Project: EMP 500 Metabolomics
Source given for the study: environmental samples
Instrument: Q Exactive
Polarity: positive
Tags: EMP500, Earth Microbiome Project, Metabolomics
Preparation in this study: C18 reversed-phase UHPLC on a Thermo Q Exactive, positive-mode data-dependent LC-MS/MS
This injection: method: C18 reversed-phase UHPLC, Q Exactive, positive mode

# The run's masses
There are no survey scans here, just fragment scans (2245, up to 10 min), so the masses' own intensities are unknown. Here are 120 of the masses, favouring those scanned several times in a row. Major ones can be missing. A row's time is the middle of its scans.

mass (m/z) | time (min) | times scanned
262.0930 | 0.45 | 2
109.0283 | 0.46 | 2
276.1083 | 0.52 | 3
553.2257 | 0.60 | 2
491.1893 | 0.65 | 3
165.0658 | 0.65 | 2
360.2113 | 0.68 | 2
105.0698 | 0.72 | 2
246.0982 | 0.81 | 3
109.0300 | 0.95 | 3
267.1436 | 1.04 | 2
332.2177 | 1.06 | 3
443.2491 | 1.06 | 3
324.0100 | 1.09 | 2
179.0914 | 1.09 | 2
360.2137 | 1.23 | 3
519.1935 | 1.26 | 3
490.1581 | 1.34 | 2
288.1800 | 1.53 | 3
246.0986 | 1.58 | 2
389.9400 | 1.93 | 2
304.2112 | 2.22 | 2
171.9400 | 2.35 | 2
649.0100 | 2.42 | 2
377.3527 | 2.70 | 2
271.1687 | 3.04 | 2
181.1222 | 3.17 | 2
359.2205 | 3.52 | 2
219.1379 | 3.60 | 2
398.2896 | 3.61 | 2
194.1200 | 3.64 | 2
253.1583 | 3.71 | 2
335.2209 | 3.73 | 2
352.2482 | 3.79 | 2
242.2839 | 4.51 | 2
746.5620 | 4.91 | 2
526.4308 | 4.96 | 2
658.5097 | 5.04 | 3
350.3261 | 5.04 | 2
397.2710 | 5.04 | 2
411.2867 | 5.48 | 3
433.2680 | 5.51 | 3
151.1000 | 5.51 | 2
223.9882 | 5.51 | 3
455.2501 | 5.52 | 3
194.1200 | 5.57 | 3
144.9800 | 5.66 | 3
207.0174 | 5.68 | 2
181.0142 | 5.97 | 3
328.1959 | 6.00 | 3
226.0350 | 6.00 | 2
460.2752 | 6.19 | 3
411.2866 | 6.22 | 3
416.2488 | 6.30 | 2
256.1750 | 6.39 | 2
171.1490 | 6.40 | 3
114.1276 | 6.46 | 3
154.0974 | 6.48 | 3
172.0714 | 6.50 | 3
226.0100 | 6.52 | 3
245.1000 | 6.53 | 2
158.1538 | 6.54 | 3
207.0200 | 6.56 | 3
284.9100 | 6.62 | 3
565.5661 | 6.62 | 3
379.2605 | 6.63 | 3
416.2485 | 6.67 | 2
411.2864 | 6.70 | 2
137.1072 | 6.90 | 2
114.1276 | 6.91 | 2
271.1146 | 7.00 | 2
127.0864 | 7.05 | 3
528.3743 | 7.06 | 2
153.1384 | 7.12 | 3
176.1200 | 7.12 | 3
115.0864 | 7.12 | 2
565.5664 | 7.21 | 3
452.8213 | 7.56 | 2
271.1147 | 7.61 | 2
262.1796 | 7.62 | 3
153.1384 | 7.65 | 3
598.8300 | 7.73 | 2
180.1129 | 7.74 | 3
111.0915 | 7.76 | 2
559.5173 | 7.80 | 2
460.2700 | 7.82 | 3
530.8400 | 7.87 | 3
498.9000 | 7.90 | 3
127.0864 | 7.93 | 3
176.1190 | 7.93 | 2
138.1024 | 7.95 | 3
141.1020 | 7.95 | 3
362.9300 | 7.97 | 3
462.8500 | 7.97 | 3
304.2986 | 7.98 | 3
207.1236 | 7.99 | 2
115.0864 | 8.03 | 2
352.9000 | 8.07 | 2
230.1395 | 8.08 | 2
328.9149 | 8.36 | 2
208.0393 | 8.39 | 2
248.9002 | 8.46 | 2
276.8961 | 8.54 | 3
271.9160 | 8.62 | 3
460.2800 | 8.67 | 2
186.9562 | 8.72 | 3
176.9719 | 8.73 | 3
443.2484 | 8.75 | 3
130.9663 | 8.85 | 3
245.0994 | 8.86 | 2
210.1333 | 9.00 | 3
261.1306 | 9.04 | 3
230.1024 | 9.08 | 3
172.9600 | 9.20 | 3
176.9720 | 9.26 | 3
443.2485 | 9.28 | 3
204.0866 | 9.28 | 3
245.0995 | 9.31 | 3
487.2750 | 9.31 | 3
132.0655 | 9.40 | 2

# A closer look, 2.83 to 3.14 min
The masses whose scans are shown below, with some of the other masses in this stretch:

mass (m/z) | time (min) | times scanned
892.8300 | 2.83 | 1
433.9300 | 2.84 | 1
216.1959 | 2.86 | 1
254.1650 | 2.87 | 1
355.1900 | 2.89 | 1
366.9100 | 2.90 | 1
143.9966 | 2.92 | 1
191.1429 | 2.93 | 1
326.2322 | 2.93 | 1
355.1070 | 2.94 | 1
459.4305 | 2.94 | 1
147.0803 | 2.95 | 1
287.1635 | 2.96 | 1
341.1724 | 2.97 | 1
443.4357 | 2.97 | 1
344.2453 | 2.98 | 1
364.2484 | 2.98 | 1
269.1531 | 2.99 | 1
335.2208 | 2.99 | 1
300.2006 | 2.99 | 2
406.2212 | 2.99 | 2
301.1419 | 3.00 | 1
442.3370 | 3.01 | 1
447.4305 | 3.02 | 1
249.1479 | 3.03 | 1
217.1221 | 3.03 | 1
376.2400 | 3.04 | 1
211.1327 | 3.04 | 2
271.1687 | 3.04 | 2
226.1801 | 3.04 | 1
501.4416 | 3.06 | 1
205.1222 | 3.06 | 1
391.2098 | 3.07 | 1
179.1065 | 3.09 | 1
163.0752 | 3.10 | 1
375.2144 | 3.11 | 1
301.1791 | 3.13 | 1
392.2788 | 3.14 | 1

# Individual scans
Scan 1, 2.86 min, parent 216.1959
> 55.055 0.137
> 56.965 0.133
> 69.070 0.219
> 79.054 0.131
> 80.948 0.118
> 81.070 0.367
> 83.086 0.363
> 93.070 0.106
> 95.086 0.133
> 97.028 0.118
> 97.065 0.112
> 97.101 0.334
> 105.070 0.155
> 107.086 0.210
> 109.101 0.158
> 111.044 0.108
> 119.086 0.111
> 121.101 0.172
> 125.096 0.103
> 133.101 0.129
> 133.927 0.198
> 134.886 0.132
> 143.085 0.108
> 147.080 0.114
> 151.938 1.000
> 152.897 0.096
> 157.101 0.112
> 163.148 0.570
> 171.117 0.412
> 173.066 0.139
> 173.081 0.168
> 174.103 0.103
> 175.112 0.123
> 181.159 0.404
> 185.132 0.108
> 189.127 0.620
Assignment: Ion C12H26NO2+, likely [M+NH4]+ of C12H22O2; structure open.

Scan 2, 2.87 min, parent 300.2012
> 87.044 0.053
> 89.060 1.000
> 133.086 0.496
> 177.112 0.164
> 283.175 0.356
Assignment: Best structure, with high confidence: Hexaethylene glycol, OCCOCCOCCOCCOCCOCCO (C12H26O7, [M+NH4]+).
Peaks: 87.044 = C4H7O2+; 89.060 = C4H9O2+; 133.086 = C6H13O3+; 283.175 = C12H27O7+
Structure candidates for C12H26O7 [M+NH4]+, most likely first: Hexaethylene glycol, OCCOCCOCCOCCOCCOCCO, p=0.92; none of these, p=0.08

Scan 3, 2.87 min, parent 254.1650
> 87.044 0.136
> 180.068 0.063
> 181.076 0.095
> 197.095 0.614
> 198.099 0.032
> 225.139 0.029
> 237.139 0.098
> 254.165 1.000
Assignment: Ion C16H20N3+, likely [M+H]+ of C16H19N3; structure open.
Peaks: 180.068 = C12H8N2+•; 181.076 = C12H9N2+; 197.095 = C12H11N3+•; 225.139 = C15H17N2+; 237.139 = C16H17N2+; 254.165 = precursor

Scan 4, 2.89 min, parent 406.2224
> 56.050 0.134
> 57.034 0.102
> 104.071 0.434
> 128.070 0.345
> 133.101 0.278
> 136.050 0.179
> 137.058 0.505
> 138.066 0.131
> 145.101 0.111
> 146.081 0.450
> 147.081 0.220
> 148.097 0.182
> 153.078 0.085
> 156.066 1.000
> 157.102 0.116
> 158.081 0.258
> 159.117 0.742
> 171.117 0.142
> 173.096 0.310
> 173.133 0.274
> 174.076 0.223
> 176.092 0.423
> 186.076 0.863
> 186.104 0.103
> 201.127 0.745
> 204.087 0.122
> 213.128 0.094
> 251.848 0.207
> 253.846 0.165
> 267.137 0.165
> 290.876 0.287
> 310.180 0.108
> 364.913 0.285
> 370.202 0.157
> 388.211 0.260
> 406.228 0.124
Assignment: Ion C22H32NO6+, likely [M+H]+ of C22H31NO6; structure open.
Peaks: 56.050 = C3H6N+; 57.034 = C3H5O+; 104.071 = C4H10NO2+; 128.070 = C6H10NO2+; 133.101 = C10H13+; 145.101 = C11H13+; 146.081 = C6H12NO3+; 147.081 = C10H11O+; 148.097 = C6H14NO3+; 156.066 = C7H10NO3+; 157.102 = C12H13+; 158.081 = C7H12NO3+; 159.117 = C12H15+; 171.117 = C13H15+; 173.096 = C12H13O+; 173.133 = C13H17+; 174.076 = C7H12NO4+; 176.092 = C7H14NO4+; 186.076 = C8H12NO4+; 186.104 = C13H14O+•; 201.127 = C14H17O+; 204.087 = C8H14NO5+; 213.128 = C15H17O+; 310.180 = C20H24NO2+; 370.202 = C22H28NO4+; 388.211 = C22H30NO5+

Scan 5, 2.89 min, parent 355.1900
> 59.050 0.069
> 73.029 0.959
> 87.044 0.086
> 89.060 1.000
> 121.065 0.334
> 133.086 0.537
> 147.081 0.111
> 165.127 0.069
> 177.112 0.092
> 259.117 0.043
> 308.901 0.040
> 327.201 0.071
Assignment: The ion is C22H27O4+.
Peaks: 59.050 = C3H7O+; 73.029 = C3H5O2+; 87.044 = C4H7O2+; 121.065 = C8H9O+; 147.081 = C10H11O+; 165.127 = C11H17O+

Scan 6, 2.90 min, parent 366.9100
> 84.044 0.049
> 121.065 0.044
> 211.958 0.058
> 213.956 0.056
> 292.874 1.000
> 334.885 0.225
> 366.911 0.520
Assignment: Ion formula probably C8H6BrCl2N6O2+.
Peaks: 84.044 = C4H6NO+; 334.885 = C7H2BrCl2N6O+; 366.911 = precursor

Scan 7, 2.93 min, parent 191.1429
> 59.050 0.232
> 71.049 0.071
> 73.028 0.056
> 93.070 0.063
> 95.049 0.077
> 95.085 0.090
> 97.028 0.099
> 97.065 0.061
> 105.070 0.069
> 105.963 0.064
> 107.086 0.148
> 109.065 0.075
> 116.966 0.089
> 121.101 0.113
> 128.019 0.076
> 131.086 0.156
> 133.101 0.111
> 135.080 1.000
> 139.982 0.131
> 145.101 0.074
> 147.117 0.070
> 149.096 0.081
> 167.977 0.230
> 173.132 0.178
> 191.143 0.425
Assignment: The ion is C13H19O+.
Peaks: 59.050 = C3H7O+; 71.049 = C4H7O+; 93.070 = C7H9+; 95.049 = C6H7O+; 95.085 = C7H11+; 97.065 = C6H9O+; 105.070 = C8H9+; 107.086 = C8H11+; 109.065 = C7H9O+; 121.101 = C9H13+; 131.086 = C10H11+; 133.101 = C10H13+; 135.080 = C9H11O+; 145.101 = C11H13+; 147.117 = C11H15+; 149.096 = C10H13O+; 173.132 = C13H17+; 191.143 = precursor

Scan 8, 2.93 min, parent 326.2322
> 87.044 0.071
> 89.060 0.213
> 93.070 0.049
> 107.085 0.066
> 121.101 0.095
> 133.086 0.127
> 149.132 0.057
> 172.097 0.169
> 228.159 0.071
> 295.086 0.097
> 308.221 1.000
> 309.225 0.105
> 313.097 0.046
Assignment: The ion is C18H32NO4+.
Peaks: 87.044 = C4H7O2+; 93.070 = C7H9+; 107.085 = C8H11+; 121.101 = C9H13+; 149.132 = C11H17+; 172.097 = C8H14NO3+; 228.159 = C12H22NO3+; 308.221 = C18H30NO3+

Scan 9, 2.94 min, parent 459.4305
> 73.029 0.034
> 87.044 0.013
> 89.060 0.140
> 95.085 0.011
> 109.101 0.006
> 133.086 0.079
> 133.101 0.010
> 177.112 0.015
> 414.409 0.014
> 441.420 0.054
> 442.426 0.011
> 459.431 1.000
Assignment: Precursor loses H2O to 441.420. By mass alone: 133.101 C10H13+, 95.085 C7H11+, 89.060 C4H9O2+, 87.044 C4H7O2+, 73.029 C3H5O2+. Often a marker: 89.060 (polyethylene glycol unit); isomers are possible.

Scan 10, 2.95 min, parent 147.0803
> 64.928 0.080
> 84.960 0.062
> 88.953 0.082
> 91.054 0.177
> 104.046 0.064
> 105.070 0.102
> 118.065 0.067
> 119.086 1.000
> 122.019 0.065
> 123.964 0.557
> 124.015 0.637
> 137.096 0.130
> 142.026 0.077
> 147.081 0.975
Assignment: The ion is C10H11O+.

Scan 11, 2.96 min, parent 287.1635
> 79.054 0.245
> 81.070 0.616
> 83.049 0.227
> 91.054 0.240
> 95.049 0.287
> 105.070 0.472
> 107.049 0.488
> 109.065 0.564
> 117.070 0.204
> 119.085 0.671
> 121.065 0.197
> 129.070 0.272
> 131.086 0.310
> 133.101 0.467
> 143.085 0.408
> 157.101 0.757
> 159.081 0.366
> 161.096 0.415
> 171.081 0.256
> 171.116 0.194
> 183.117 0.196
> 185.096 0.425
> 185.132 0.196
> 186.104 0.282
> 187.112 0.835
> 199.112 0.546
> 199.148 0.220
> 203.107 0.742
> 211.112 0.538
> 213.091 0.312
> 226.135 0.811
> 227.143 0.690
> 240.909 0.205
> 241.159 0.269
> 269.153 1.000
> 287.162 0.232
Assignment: The ion is C18H23O3+.
Peaks: 79.054 = C6H7+; 81.070 = C6H9+; 83.049 = C5H7O+; 91.054 = C7H7+; 95.049 = C6H7O+; 105.070 = C8H9+; 107.049 = C7H7O+; 109.065 = C7H9O+; 117.070 = C9H9+; 119.085 = C9H11+; 121.065 = C8H9O+; 129.070 = C10H9+; 131.086 = C10H11+; 133.101 = C10H13+; 143.085 = C11H11+; 157.101 = C12H13+; 159.081 = C11H11O+; 161.096 = C11H13O+; 171.081 = C12H11O+; 171.116 = C13H15+; 183.117 = C14H15+; 185.096 = C13H13O+; 185.132 = C14H17+; 186.104 = C13H14O+•; 187.112 = C13H15O+; 199.112 = C14H15O+; 199.148 = C15H19+; 203.107 = C13H15O2+; 211.112 = C15H15O+; 213.091 = C14H13O2+; 226.135 = C16H18O+•; 227.143 = C16H19O+; 241.159 = C17H21O+; 269.153 = C18H21O2+; 287.162 = precursor

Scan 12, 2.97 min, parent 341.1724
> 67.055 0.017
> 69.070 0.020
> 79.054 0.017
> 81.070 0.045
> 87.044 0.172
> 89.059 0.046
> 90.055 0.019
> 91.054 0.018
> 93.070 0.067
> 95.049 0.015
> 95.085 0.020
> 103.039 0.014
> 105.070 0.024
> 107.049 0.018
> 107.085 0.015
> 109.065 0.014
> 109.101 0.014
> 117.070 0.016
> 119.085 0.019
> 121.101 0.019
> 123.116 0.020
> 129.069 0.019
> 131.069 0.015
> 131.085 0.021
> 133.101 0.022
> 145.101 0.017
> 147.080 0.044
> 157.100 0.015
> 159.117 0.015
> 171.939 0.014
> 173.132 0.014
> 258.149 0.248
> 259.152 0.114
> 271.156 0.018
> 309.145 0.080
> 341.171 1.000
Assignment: By mass alone: 173.132 C13H17+, 159.117 C12H15+, 157.100 C12H13+, 145.101 C11H13+, 133.101 C10H13+, 131.085 C10H11+, 129.069 C10H9+, 123.116 C9H15+, 121.101 C9H13+, 119.085 C9H11+, 117.070 C9H9+, 109.101 C8H13+, 107.085 C8H11+, 105.070 C8H9+, 103.039 C4H7O3+, 95.085 C7H11+, 93.070 C7H9+, 91.054 C7H7+, 90.055 C3H8NO2+, 89.059 C4H9O2+, 87.044 C4H7O2+, 81.070 C6H9+, 79.054 C6H7+, 69.070 C5H9+, 67.055 C5H7+. Often a marker: 89.059 (polyethylene glycol unit); isomers are possible.

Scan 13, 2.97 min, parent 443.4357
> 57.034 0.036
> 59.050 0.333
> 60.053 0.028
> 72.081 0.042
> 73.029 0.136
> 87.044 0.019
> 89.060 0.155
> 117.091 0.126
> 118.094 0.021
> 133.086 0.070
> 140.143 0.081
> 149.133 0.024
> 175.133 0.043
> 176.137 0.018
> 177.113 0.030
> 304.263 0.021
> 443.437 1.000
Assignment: By mass alone: 149.133 C11H17+, 140.143 C9H18N+, 89.060 C4H9O2+, 87.044 C4H7O2+, 73.029 C3H5O2+, 72.081 C4H10N+, 59.050 C3H7O+, 57.034 C3H5O+. Often a marker: 89.060 (polyethylene glycol unit); isomers are possible.

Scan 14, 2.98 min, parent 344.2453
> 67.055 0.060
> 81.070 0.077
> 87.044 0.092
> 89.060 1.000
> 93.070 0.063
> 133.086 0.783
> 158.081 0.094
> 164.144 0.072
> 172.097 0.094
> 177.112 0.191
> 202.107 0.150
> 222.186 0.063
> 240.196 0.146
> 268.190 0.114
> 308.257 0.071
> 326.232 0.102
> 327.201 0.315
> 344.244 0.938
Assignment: By mass alone: 164.144 C11H18N+, 158.081 C7H12NO3+, 93.070 C7H9+, 89.060 C4H9O2+, 87.044 C4H7O2+, 81.070 C6H9+, 67.055 C5H7+. Often a marker: 89.060 (polyethylene glycol unit); isomers are possible.

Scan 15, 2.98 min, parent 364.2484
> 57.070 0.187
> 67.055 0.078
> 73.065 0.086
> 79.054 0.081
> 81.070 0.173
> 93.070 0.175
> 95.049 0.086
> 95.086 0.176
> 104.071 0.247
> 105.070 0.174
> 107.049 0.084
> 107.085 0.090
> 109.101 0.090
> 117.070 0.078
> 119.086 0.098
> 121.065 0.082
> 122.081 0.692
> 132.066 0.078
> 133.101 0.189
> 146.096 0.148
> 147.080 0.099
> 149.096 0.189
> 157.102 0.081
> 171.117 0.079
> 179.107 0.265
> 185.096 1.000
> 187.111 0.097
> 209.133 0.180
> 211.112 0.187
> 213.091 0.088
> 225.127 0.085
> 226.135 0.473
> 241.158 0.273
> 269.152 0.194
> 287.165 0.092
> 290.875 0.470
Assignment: Ion formula probably C21H34NO4+.
Peaks: 57.070 = C4H9+; 67.055 = C5H7+; 73.065 = C4H9O+; 79.054 = C6H7+; 81.070 = C6H9+; 93.070 = C7H9+; 95.049 = C6H7O+; 95.086 = C7H11+; 105.070 = C8H9+; 107.049 = C7H7O+; 107.085 = C8H11+; 109.101 = C8H13+; 117.070 = C9H9+; 119.086 = C9H11+; 121.065 = C8H9O+; 133.101 = C10H13+; 147.080 = C10H11O+; 149.096 = C10H13O+; 157.102 = C12H13+; 171.117 = C13H15+; 179.107 = C11H15O2+; 185.096 = C13H13O+; 187.111 = C13H15O+; 269.152 = C18H21O2+; 287.165 = C18H23O3+

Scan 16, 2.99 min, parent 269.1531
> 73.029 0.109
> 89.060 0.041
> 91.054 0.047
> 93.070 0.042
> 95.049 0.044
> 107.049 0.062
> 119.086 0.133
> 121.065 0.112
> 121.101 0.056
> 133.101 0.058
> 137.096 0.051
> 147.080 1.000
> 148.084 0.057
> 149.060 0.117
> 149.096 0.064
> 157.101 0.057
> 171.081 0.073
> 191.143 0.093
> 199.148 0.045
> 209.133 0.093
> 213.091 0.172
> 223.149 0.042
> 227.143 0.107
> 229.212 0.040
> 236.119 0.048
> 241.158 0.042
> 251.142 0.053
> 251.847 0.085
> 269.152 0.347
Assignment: The ion is C18H21O2+.
Peaks: 73.029 = C3H5O2+; 91.054 = C7H7+; 93.070 = C7H9+; 95.049 = C6H7O+; 107.049 = C7H7O+; 119.086 = C9H11+; 121.065 = C8H9O+; 121.101 = C9H13+; 133.101 = C10H13+; 137.096 = C9H13O+; 147.080 = C10H11O+; 149.060 = C9H9O2+; 149.096 = C10H13O+; 157.101 = C12H13+; 171.081 = C12H11O+; 199.148 = C15H19+; 209.133 = C16H17+; 213.091 = C14H13O2+; 223.149 = C17H19+; 227.143 = C16H19O+; 241.158 = C17H21O+; 251.142 = C18H19O+; 269.152 = precursor

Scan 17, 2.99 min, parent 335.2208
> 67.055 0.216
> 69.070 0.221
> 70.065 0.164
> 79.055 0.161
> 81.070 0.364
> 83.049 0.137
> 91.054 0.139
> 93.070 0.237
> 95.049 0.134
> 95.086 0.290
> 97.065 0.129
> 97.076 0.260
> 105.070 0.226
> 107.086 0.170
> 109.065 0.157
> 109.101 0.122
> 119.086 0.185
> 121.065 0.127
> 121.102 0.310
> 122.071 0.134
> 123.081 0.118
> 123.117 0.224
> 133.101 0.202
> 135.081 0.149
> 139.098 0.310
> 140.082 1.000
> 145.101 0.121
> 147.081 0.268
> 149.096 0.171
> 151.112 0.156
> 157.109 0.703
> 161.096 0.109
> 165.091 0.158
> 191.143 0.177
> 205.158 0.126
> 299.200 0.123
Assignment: Precursor loses 2 H2O to 299.200. By mass alone: 151.112 C10H15O+, 145.101 C11H13+, 140.082 C6H10N3O+, 135.081 C9H11O+, 133.101 C10H13+, 123.117 C9H15+, 123.081 C8H11O+, 122.071 C6H8N3+, 121.102 C9H13+, 121.065 C8H9O+, 119.086 C9H11+, 109.101 C8H13+, 109.065 C7H9O+, 107.086 C8H11+, 105.070 C8H9+, 97.076 C5H9N2+, 95.086 C7H11+, 95.049 C6H7O+, 93.070 C7H9+, 91.054 C7H7+, 83.049 C5H7O+, 81.070 C6H9+, 79.055 C6H7+, 70.065 C4H8N+, 69.070 C5H9+, 67.055 C5H7+. Often a marker: 70.065 (proline immonium); isomers are possible.

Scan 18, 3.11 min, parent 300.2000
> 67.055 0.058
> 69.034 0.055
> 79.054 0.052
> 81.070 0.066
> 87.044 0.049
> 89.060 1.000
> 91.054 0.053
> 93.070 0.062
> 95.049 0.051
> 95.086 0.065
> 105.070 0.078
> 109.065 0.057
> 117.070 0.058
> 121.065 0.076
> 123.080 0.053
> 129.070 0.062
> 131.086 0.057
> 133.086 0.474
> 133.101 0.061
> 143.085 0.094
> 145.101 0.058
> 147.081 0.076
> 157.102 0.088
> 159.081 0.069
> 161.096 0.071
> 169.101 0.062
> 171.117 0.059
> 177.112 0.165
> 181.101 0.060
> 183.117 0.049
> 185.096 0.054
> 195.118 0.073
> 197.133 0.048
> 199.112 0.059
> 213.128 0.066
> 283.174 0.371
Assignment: Likely Hexaethylene glycol, OCCOCCOCCOCCOCCOCCO (C12H26O7, [M+NH4]+). A better scan would help confirm this.
Peaks: 67.055 = C5H7+; 69.034 = C4H5O+; 79.054 = C6H7+; 81.070 = C6H9+; 87.044 = C4H7O2+; 89.060 = C4H9O2+; 91.054 = C7H7+; 93.070 = C7H9+; 95.049 = C6H7O+; 95.086 = C7H11+; 105.070 = C8H9+; 109.065 = C7H9O+; 117.070 = C9H9+; 121.065 = C8H9O+; 123.080 = C8H11O+; 129.070 = C10H9+; 131.086 = C10H11+; 133.086 = C6H13O3+; 133.101 = C10H13+; 143.085 = C11H11+; 145.101 = C11H13+; 147.081 = C10H11O+; 157.102 = C12H13+; 159.081 = C11H11O+; 161.096 = C11H13O+; 283.174 = C12H27O7+
Structure candidates for C12H26O7 [M+NH4]+, most likely first: Hexaethylene glycol, OCCOCCOCCOCCOCCOCCO, p=0.73; none of these, p=0.27

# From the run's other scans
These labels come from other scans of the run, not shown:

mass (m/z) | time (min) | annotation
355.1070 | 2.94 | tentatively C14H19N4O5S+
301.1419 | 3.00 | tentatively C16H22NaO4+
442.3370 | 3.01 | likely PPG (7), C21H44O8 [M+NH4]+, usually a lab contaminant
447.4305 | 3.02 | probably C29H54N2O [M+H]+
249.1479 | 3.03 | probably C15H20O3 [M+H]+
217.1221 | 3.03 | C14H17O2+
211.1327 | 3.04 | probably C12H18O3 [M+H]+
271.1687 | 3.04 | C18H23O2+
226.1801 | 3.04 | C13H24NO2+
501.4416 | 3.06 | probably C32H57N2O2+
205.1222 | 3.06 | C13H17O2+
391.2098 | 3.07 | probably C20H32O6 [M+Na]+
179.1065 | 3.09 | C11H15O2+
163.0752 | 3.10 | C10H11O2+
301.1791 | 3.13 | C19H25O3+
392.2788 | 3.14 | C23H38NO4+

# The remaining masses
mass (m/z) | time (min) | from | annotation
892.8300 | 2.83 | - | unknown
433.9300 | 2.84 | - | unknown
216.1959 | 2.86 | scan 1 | probably C12H22O2 [M+NH4]+
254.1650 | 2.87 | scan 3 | probably C16H19N3 [M+H]+
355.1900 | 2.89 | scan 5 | C22H27O4+
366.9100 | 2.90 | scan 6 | tentatively C8H6BrCl2N6O2+
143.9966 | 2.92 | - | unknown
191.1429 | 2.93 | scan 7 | C13H19O+
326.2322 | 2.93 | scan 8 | C18H32NO4+
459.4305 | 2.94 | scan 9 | unknown
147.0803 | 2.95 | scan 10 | probably C10H11O+
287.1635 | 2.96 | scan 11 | C18H23O3+
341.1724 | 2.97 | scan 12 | unknown
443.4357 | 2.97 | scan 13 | unknown
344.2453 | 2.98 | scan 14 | unknown
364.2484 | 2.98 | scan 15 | tentatively C21H34NO4+
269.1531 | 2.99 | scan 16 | C18H21O2+
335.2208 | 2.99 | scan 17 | unknown
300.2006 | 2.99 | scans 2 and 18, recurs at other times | Hexaethylene glycol, C12H26O7 [M+NH4]+, usually a lab contaminant (perhaps background, or a peak's tail)
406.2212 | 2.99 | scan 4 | probably C22H31NO6 [M+H]+
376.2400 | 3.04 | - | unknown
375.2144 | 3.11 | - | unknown